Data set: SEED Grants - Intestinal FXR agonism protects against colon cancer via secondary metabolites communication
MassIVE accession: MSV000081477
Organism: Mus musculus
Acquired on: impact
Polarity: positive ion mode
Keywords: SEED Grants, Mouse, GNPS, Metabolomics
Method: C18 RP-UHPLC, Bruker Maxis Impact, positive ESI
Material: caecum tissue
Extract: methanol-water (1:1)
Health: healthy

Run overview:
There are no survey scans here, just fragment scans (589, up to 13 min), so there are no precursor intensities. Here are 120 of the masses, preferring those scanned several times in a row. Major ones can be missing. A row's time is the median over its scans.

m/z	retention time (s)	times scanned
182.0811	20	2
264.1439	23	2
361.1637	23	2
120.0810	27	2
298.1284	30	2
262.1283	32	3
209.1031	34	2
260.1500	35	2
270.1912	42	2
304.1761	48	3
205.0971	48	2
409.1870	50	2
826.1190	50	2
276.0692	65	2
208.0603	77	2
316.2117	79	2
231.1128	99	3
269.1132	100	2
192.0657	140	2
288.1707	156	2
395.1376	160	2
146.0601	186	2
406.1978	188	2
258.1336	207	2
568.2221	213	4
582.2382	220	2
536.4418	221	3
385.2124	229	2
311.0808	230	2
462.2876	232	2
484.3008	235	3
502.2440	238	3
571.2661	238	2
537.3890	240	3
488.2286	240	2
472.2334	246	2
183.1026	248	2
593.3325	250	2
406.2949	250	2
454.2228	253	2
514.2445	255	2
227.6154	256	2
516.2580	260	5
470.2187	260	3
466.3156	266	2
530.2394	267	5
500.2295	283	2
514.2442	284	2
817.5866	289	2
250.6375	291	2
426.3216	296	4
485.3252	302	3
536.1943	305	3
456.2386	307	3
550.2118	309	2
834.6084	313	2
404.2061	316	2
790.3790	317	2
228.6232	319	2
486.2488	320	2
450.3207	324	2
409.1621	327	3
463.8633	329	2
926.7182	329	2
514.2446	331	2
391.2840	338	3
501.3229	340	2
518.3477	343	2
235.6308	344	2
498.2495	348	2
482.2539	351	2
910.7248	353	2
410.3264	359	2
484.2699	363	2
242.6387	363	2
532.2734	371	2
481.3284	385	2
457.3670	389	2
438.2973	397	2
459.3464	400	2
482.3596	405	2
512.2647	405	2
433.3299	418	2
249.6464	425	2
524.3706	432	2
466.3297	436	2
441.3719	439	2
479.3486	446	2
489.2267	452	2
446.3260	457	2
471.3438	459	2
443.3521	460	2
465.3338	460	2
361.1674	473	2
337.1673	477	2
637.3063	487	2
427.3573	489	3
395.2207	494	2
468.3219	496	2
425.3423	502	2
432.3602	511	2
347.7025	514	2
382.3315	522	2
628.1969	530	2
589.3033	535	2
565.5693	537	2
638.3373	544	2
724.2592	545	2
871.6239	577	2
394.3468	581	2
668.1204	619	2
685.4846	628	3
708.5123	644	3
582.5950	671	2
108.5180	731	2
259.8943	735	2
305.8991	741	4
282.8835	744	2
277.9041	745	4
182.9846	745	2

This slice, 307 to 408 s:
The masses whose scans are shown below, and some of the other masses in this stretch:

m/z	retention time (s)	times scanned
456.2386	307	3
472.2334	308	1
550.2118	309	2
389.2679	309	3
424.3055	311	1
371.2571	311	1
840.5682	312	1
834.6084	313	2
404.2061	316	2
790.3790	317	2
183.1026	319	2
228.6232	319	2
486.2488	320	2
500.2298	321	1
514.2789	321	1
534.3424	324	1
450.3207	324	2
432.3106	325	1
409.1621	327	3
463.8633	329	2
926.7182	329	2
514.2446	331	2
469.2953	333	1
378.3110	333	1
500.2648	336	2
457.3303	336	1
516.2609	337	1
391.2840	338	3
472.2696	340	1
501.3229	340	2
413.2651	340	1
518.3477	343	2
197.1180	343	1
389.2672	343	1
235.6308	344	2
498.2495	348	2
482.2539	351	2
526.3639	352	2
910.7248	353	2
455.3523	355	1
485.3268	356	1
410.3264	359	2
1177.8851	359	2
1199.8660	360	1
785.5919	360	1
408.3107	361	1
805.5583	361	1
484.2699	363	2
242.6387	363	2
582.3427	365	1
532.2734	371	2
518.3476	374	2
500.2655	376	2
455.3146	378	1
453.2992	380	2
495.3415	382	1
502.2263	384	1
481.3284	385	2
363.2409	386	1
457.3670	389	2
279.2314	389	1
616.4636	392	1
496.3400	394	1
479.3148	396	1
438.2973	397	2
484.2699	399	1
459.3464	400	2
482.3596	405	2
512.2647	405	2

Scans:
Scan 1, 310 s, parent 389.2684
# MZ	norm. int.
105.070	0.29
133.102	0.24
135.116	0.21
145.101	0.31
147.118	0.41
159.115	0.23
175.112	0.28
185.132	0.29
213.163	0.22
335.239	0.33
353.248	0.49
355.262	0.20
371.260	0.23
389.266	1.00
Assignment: [M+H]+ of C24H36O4; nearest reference CC(CCC(=O)O)C1CCC2C3CC(=O)C4CC(=O)CCC4(C)C3CCC12C, or a close isomer. Ambiguous: CC(CCC(=O)O)C1CCC2C3C(=O)CC4CC(=O)CCC4(C)C3CCC12C fits too.
Peak formulas, by exact mass:
  105.070 = C8H9+
  135.116 = C10H15+
  145.101 = C11H13+
  147.118 = C11H15+
  175.112 = C12H15O+
  185.132 = C14H17+
  335.239 = C24H31O+ (3 H2O lost)
  353.248 = C24H33O2+ (2 H2O lost)
  389.266 = C24H37O4+ precursor

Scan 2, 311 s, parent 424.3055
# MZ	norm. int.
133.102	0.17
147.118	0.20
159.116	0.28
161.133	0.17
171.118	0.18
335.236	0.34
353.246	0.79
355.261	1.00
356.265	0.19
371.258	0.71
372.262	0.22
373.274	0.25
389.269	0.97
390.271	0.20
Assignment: Ion formula C24H42NO5+; adduct and structure open. A better scan would help confirm this.

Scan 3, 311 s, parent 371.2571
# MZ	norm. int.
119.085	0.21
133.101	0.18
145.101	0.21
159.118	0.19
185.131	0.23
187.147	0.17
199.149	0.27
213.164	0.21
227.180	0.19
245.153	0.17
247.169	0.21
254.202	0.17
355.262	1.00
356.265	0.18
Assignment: Appears at about the same time as scan 1, and the two masses fit one molecule, C24H36O4, as [M+H]+ there and [M+H-H2O]+ here. That would make the ion C24H35O3+.
Peak formulas, by exact mass:
  119.085 = C9H11+
  133.101 = C10H13+
  145.101 = C11H13+
  159.118 = C12H15+
  199.149 = C15H19+ (C9H16O3 lost)
  213.164 = C16H21+ (C8H14O3 lost)
  227.180 = C17H23+ (C7H12O3 lost)
  245.153 = C16H21O2+ (C8H14O lost)
  247.169 = C16H23O2+ (C8H12O lost)

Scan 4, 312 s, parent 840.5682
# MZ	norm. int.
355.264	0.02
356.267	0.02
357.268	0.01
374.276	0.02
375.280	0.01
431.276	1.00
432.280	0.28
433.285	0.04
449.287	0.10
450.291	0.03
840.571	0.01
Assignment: Ion formula C48H80NaO10+; adduct and structure open. What was isolated is the M+1 isotope of that ion. (p = 0.96)

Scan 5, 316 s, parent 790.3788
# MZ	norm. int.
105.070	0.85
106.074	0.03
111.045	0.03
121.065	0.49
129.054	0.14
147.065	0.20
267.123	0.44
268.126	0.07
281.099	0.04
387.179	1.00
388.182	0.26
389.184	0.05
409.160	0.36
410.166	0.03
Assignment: Best ion formula, uncertain: C44H56NO12+. This ion alone may not settle the call. (p = 0.62).
Peak formulas, by exact mass:
  105.070 = C8H9+
  121.065 = C8H9O+
  129.054 = C6H9O3+
  147.065 = C6H11O4+
  267.123 = C14H19O5+
  387.179 = C22H27O6+
  409.160 = C31H21O+

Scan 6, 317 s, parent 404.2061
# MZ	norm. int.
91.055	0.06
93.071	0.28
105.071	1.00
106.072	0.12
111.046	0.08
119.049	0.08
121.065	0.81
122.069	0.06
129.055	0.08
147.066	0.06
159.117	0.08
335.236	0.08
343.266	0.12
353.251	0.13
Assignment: Best ion formula, uncertain: C22H30NO6+. A better scan would help confirm this. (p = 0.74).
Peak formulas, by exact mass:
  93.071 = C7H9+
  105.071 = C8H9+
  119.049 = C8H7O+
  121.065 = C8H9O+
  129.055 = C6H9O3+
  147.066 = C6H11O4+
  159.117 = C12H15+

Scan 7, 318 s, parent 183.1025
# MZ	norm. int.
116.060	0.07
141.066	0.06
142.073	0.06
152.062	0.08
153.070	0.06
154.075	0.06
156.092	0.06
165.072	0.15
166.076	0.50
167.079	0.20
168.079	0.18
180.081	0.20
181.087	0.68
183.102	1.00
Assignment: Losses from the precursor: NH3 to 166.076. Small ions: 141.066 C6H9N2O2+. No formula scored well. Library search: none.

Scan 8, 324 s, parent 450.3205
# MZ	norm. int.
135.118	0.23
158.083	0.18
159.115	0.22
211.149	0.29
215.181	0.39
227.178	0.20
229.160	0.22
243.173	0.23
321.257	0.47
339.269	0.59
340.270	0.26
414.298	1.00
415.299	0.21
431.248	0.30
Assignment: Ion formula C26H44NO5+; adduct and structure open. A better scan would help confirm this.

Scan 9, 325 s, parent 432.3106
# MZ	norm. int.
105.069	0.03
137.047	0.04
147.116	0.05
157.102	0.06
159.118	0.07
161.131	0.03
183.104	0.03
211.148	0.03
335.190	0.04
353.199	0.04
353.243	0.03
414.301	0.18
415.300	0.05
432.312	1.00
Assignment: Ion formula C26H42NO4+; adduct and structure open.

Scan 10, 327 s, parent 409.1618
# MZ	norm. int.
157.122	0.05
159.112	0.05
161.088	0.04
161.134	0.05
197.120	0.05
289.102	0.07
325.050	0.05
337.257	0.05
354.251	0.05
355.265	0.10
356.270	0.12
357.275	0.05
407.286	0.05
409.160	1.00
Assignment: Best ion formula, uncertain: C22H26NaO6+. A better scan would help confirm this.

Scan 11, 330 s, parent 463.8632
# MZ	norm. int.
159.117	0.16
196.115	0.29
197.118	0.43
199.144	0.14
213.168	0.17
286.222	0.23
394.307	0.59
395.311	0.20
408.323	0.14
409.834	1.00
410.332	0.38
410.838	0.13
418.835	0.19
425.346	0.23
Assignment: Small ions: 159.117 C12H15+. No formula scored well. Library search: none.

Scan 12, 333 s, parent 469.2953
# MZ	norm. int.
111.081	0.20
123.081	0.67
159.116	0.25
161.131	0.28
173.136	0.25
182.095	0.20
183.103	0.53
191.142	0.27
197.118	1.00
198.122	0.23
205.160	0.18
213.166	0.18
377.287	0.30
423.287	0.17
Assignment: Best ion formula, uncertain: C29H41O5+.

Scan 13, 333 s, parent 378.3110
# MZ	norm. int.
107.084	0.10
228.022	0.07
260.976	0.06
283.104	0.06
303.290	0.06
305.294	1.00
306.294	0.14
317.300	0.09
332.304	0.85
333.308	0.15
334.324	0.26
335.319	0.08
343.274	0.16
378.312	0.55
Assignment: Losses from the precursor: H2O + NH3 to 343.274. No formula scored well. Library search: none.

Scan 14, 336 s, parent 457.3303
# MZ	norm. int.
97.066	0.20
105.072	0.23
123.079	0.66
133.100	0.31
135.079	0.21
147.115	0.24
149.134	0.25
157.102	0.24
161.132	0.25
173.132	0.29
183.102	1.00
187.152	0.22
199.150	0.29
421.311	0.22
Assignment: Ion formula C29H45O4+; adduct and structure open.

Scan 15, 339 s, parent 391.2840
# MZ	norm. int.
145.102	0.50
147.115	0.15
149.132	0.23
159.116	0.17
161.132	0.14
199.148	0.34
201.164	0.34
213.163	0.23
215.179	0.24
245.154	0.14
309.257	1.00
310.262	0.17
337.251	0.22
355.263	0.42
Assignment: Putatively 12-Ketolithocholic acid (C24H38O4, [M+H]+): CC(CCC(=O)O)C1CCC2C3CCC4CC(O)CCC4(C)C3CC(=O)C12C. Belongs to Lipids and lipid-like molecules > Steroids and steroid derivatives.
Peak formulas, by exact mass:
  145.102 = C11H13+
  149.132 = C11H17+
  161.132 = C12H17+
  199.148 = C15H19+ (C9H20O4 lost)
  201.164 = C15H21+ (C9H18O4 lost)
  215.179 = C16H23+ (C8H16O4 lost)
  245.154 = C16H21O2+ (C8H18O2 lost)
  309.257 = C23H33+
  355.263 = C24H35O2+ (2 H2O lost)

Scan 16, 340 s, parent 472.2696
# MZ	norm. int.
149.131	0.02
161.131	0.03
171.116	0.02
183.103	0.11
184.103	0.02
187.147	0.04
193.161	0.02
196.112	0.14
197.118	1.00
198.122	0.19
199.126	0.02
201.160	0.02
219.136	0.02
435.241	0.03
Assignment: Best ion formula, uncertain: C27H38NO6+. A better scan would help confirm this. (p = 0.77).
Possible structures for C27H34O6 [M+NH4]+ (probability):
  0.17 C=C1CCC2C(C)(CO)C(O)CCC2(C)C1CC=C1C(=O)OCC1OC(=O)c1ccccc1
  0.83 none of these
Peak formulas, by exact mass:
  196.112 = C14H14N+
  197.118 = C11H17O3+

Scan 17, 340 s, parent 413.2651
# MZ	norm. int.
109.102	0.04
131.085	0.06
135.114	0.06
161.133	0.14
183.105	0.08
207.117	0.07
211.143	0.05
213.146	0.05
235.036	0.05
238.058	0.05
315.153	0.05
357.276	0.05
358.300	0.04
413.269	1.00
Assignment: Comes out with scan 15, and the two masses fit one molecule, C24H38O4, as [M+H]+ there and [M+Na]+ here. That would make the ion C24H38NaO4+.

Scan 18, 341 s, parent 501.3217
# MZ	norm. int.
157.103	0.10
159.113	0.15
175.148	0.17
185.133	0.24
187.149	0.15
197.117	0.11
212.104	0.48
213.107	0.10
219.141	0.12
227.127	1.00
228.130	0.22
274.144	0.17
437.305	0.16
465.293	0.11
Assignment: Ion C30H45O6+, likely [M+H]+ of C30H44O6; structure open. A better scan would help confirm this. (p = 0.71).
Peak formulas, by exact mass:
  175.148 = C13H19+
  185.133 = C14H17+
  197.117 = C11H17O3+
  212.104 = C11H16O4+•
  227.127 = C12H19O4+
  437.305 = C29H41O3+ (CH2O2 + H2O lost)

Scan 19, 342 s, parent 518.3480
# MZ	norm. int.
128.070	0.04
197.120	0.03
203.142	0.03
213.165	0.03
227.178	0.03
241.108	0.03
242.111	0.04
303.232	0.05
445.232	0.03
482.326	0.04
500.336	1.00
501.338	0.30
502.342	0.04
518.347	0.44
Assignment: Best ion formula, uncertain: C30H48NO6+. (p = 0.51).
Peak formulas, by exact mass:
  303.232 = C20H31O2+
  500.336 = C30H46NO5+ (H2O lost)
  518.347 = C30H48NO6+ precursor

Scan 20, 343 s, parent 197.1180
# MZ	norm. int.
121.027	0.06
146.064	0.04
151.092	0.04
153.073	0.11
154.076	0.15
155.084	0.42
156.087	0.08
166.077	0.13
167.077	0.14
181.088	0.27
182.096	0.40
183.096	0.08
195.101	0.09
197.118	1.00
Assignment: Ion formula C11H17O3+; adduct and structure open. May be an in-source fragment. Some main peaks are unassigned, so the spectrum may be mixed.

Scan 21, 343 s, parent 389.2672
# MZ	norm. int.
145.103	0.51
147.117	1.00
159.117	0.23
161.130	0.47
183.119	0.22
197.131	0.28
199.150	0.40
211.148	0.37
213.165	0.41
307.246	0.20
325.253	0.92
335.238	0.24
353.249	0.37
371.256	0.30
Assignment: Ion formula C24H37O4+; adduct and structure open. A better scan would help confirm this. (p = 0.95).
Possible structures (probability):
  0.23 3,12-Diketocholanic acid, CC(CCC(=O)O)C1CCC2C3CCC4CC(=O)CCC4(C)C3CC(=O)C12C as [M+H]+
  0.08 9(11),(5beta)-Cholenic acid-3alpha-ol-12-one, CC(CCC(=O)O)C1CCC2C3CCC4CC(O)CCC4(C)C3=CC(=O)C12C as [M+H]+
  0.04 3-alpha-7-beta-12-keto, CC(CCC(=O)O)C1CCC2C3C(O)CC4CC(O)CCC4(C)C3CC(=O)C12C as [M+H-H2O]+
  0.03 3alpha-Hydroxy-12-oxo-5beta-chol-7-en-24-oic Acid, CC(CCC(=O)O)C1CCC2C3=CCC4CC(O)CCC4(C)C3CC(=O)C21C as [M+H]+
  0.03 7-Ketodeoxycholic acid, CC(CCC(=O)O)C1CCC2C3C(=O)CC4CC(O)CCC4(C)C3CC(O)C12C as [M+H-H2O]+
  0.59 none of these
Peak formulas, by exact mass:
  147.117 = C11H15+
  159.117 = C12H15+
  211.148 = C16H19+ (C8H18O4 lost)
  213.165 = C16H21+ (C8H16O4 lost)
  325.253 = C23H33O+ (CH2O2 + H2O lost)
  335.238 = C24H31O+ (3 H2O lost)
  353.249 = C24H33O2+ (2 H2O lost)

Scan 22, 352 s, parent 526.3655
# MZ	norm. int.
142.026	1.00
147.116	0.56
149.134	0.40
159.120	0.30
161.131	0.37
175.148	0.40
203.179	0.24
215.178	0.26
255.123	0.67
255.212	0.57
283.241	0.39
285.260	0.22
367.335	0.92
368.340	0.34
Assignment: Best ion formula, uncertain: C29H53NO5P+. A better scan would help confirm this.

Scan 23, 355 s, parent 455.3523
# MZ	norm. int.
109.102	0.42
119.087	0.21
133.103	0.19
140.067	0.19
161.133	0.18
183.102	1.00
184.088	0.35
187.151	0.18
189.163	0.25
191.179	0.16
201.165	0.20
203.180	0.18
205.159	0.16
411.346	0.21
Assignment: Ion formula C30H47O3+; adduct and structure open. (p = 0.98). Likely class: Prenol lipids.
Possible structures (probability):
  0.07 Corosolic acid, CC1CCC2(C(=O)O)CCC3(C)C(=CCC4C5(C)CC(O)C(O)C(C)(C)C5CCC43C)C2C1C as [M+H-H2O]+
  0.05 Echinocystic acid, CC1(C)CCC2(C(=O)O)C(O)CC3(C)C(=CCC4C5(C)CCC(O)C(C)(C)C5CCC43C)C2C1 as [M+H-H2O]+
  0.04 Abruslactone A, CC12CC(OC1=O)C1(C)CCC3(C)C(=CCC4C5(C)CCC(O)C(C)(C)C5CCC43C)C1C2 as [M+H]+
  0.03 3-Hydroxy-11-ursen-28,13-olide, CC1CCC23CCC4(C)C5(C)CCC6C(C)(C)C(O)CCC6(C)C5C=CC4(OC2=O)C3C1C as [M+H]+
  0.81 none of these
Peak formulas, by exact mass:
  109.102 = C8H13+
  119.087 = C9H11+
  161.133 = C12H17+
  183.102 = C10H15O3+
  184.088 = C13H12O+•
  189.163 = C14H21+
  191.179 = C14H23+
  201.165 = C15H21+
  203.180 = C15H23+
  205.159 = C14H21O+

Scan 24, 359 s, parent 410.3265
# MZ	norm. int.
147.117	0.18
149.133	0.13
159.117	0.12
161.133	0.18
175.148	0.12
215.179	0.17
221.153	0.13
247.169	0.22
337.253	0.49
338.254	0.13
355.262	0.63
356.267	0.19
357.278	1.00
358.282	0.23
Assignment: [M+NH4]+ of C24H40O4: Deoxycholic acid, CC(CCC(=O)O)C1CCC2C3CCC4CC(O)CCC4(C)C3CC(O)C12C, or an isomer much like it.

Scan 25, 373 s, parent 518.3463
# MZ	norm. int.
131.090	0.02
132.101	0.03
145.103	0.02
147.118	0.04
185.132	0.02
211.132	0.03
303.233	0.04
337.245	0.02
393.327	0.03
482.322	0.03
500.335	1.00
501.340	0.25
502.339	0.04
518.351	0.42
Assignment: Best ion formula, uncertain: C30H48NO6+.

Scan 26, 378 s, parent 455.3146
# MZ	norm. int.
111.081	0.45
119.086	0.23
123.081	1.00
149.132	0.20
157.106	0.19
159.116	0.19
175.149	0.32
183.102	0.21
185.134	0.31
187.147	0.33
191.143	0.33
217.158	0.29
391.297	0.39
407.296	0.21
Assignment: Ion formula C29H43O4+; adduct and structure open. (p = 1.00).
Peak formulas, by exact mass:
  111.081 = C7H11O+
  119.086 = C9H11+
  123.081 = C8H11O+
  149.132 = C11H17+
  175.149 = C13H19+
  183.102 = C10H15O3+
  185.134 = C14H17+
  191.143 = C13H19O+
  217.158 = C15H21O+
  407.296 = C28H39O2+ (CH4O2 lost)

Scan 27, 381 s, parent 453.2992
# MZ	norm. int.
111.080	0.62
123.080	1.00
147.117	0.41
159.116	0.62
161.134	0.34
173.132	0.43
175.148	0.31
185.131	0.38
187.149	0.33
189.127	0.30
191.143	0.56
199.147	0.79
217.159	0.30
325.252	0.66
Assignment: Ion C29H41O4+, likely [M+H]+ of C29H40O4; structure open. (p = 0.82).
Peak formulas, by exact mass:
  111.080 = C7H11O+
  123.080 = C8H11O+
  147.117 = C11H15+
  159.116 = C12H15+
  161.134 = C12H17+
  173.132 = C13H17+
  175.148 = C13H19+
  187.149 = C14H19+
  191.143 = C13H19O+
  217.159 = C15H21O+
  325.252 = C23H33O+ (C6H8O3 lost)

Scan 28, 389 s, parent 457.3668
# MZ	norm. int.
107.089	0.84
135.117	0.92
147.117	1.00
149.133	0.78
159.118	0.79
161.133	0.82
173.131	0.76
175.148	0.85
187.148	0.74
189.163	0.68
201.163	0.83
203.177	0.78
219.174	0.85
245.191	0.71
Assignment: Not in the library, but it fragments like Soyaspongenol C (CC1(C)C=CC2(C)CCC3(C)C(=CCC4C5(C)CCC(O)C(C)(CO)C5CCC43C)C2C1) offset by +15.9949 = +O. Likely C30H48O3, observed as [M+H]+. Likely change: an extra oxygen (hydroxylated or oxidized form). The formula is firmer than the structure.
Peak formulas, by exact mass:
  135.117 = C10H15+
  147.117 = C11H15+
  149.133 = C11H17+
  161.133 = C12H17+
  175.148 = C13H19+
  187.148 = C14H19+
  201.163 = C15H21+
  219.174 = C15H23O+
  245.191 = C17H25O+

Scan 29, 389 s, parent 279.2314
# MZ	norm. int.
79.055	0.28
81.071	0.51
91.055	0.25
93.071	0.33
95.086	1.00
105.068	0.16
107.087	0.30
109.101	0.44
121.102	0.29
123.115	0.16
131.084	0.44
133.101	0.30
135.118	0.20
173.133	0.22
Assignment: Ion formula C18H31O2+; adduct and structure open. A better scan would help confirm this. (p = 0.98).
Peak formulas, by exact mass:
  79.055 = C6H7+
  81.071 = C6H9+ (C12H22O2 lost)
  91.055 = C7H7+ (C11H24O2 lost)
  93.071 = C7H9+ (C11H22O2 lost)
  95.086 = C7H11+ (C11H20O2 lost)
  107.087 = C8H11+ (C10H20O2 lost)
  109.101 = C8H13+ (C10H18O2 lost)
  121.102 = C9H13+ (C9H18O2 lost)
  133.101 = C10H13+ (C8H18O2 lost)

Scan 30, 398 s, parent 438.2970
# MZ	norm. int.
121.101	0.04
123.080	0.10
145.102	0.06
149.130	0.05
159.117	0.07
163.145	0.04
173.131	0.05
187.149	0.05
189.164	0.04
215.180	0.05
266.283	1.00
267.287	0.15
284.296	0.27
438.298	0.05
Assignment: Best ion formula, uncertain: C21H45NO6P+.

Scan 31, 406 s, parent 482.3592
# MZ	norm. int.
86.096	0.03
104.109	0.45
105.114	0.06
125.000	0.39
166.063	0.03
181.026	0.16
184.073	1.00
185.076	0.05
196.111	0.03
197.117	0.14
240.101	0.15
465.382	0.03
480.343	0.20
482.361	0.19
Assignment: Probably LPC O-16:0, C24H52NO6P, as [M+H]+. (p = 0.72).
Peak formulas, by exact mass:
  125.000 = C2H6O4P+
  181.026 = C5H10O5P+
  184.073 = C5H15NO4P+
  197.117 = C11H17O3+
  240.101 = C8H19NO5P+
  482.361 = C24H53NO6P+ precursor

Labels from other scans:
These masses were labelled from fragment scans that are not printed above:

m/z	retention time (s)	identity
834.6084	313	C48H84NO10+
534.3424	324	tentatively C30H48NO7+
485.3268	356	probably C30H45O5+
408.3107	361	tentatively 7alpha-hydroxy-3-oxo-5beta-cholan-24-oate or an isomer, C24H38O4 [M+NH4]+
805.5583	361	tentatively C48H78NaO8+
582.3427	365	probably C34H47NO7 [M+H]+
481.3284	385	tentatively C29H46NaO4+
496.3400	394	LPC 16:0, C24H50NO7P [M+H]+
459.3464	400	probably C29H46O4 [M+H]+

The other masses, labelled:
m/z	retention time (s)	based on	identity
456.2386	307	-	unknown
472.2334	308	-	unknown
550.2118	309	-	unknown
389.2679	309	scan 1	tentatively CC(CCC(=O)O)C1CCC2C3CC(=O)C4CC(=O)CCC4(C)C3CCC12C or an isomer, C24H36O4 [M+H]+
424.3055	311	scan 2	probably C24H42NO5+
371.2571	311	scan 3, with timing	probably [M+H-H2O]+ of the molecule that gives 389.2679 (C24H36O4)
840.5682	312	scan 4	perhaps an isotope peak of C48H80NaO10+
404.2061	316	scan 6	tentatively C22H30NO6+
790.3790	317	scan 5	tentatively C44H56NO12+
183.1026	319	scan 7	unknown
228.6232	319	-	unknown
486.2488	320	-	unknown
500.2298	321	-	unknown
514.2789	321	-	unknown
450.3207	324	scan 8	probably C26H44NO5+
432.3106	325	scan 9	probably C26H42NO4+
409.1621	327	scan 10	tentatively C22H26NaO6+
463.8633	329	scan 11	unknown
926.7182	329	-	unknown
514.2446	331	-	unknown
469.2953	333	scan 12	tentatively C29H41O5+
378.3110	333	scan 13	unknown
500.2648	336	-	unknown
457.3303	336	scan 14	probably C29H45O4+
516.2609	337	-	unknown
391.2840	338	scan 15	putatively 12-Ketolithocholic acid, C24H38O4 [M+H]+
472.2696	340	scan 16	tentatively C27H38NO6+
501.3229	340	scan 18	probably C30H44O6 [M+H]+
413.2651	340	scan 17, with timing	probably [M+Na]+ of the molecule that gives 391.2840 (putatively 12-Ketolithocholic acid)
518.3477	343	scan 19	tentatively C30H48NO6+
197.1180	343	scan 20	probably C11H17O3+ (the spectrum may be mixed)
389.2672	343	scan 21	probably C24H37O4+
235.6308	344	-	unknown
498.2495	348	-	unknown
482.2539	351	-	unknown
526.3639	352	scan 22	tentatively C29H53NO5P+
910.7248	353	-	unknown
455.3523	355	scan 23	C30H47O3+
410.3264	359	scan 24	likely Deoxycholic acid or an isomer, C24H40O4 [M+NH4]+
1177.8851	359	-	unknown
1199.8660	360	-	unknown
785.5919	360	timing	probably [2M+H]+ of the molecule that gives 410.3264 (likely Deoxycholic acid or an isomer)
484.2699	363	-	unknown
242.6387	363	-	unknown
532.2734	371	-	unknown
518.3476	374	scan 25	tentatively C30H48NO6+
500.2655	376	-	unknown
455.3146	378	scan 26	C29H43O4+
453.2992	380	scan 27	probably C29H40O4 [M+H]+
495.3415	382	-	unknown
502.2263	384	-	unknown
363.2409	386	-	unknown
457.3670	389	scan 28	probably C30H48O3 [M+H]+
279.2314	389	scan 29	probably C18H31O2+
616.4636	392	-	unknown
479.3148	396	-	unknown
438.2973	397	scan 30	tentatively C21H45NO6P+
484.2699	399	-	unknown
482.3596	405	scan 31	likely LPC O-16:0, C24H52NO6P [M+H]+
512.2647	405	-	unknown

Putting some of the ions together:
- At 309 s, 2 masses probably come from one molecule, tentatively CC(CCC(=O)O)C1CCC2C3CC(=O)C4CC(=O)CCC4(C)C3CCC12C or an isomer (C24H36O4): 389.2679 [M+H]+ and 371.2571 [M+H-H2O]+.
- At 338 s, 2 masses probably come from one molecule, putatively 12-Ketolithocholic acid (C24H38O4): 391.2840 [M+H]+ and 413.2651 [M+Na]+.
- At 359 s, 2 masses probably come from one molecule, likely Deoxycholic acid or an isomer (C24H40O4): 410.3264 [M+NH4]+ and 785.5919 [2M+H]+.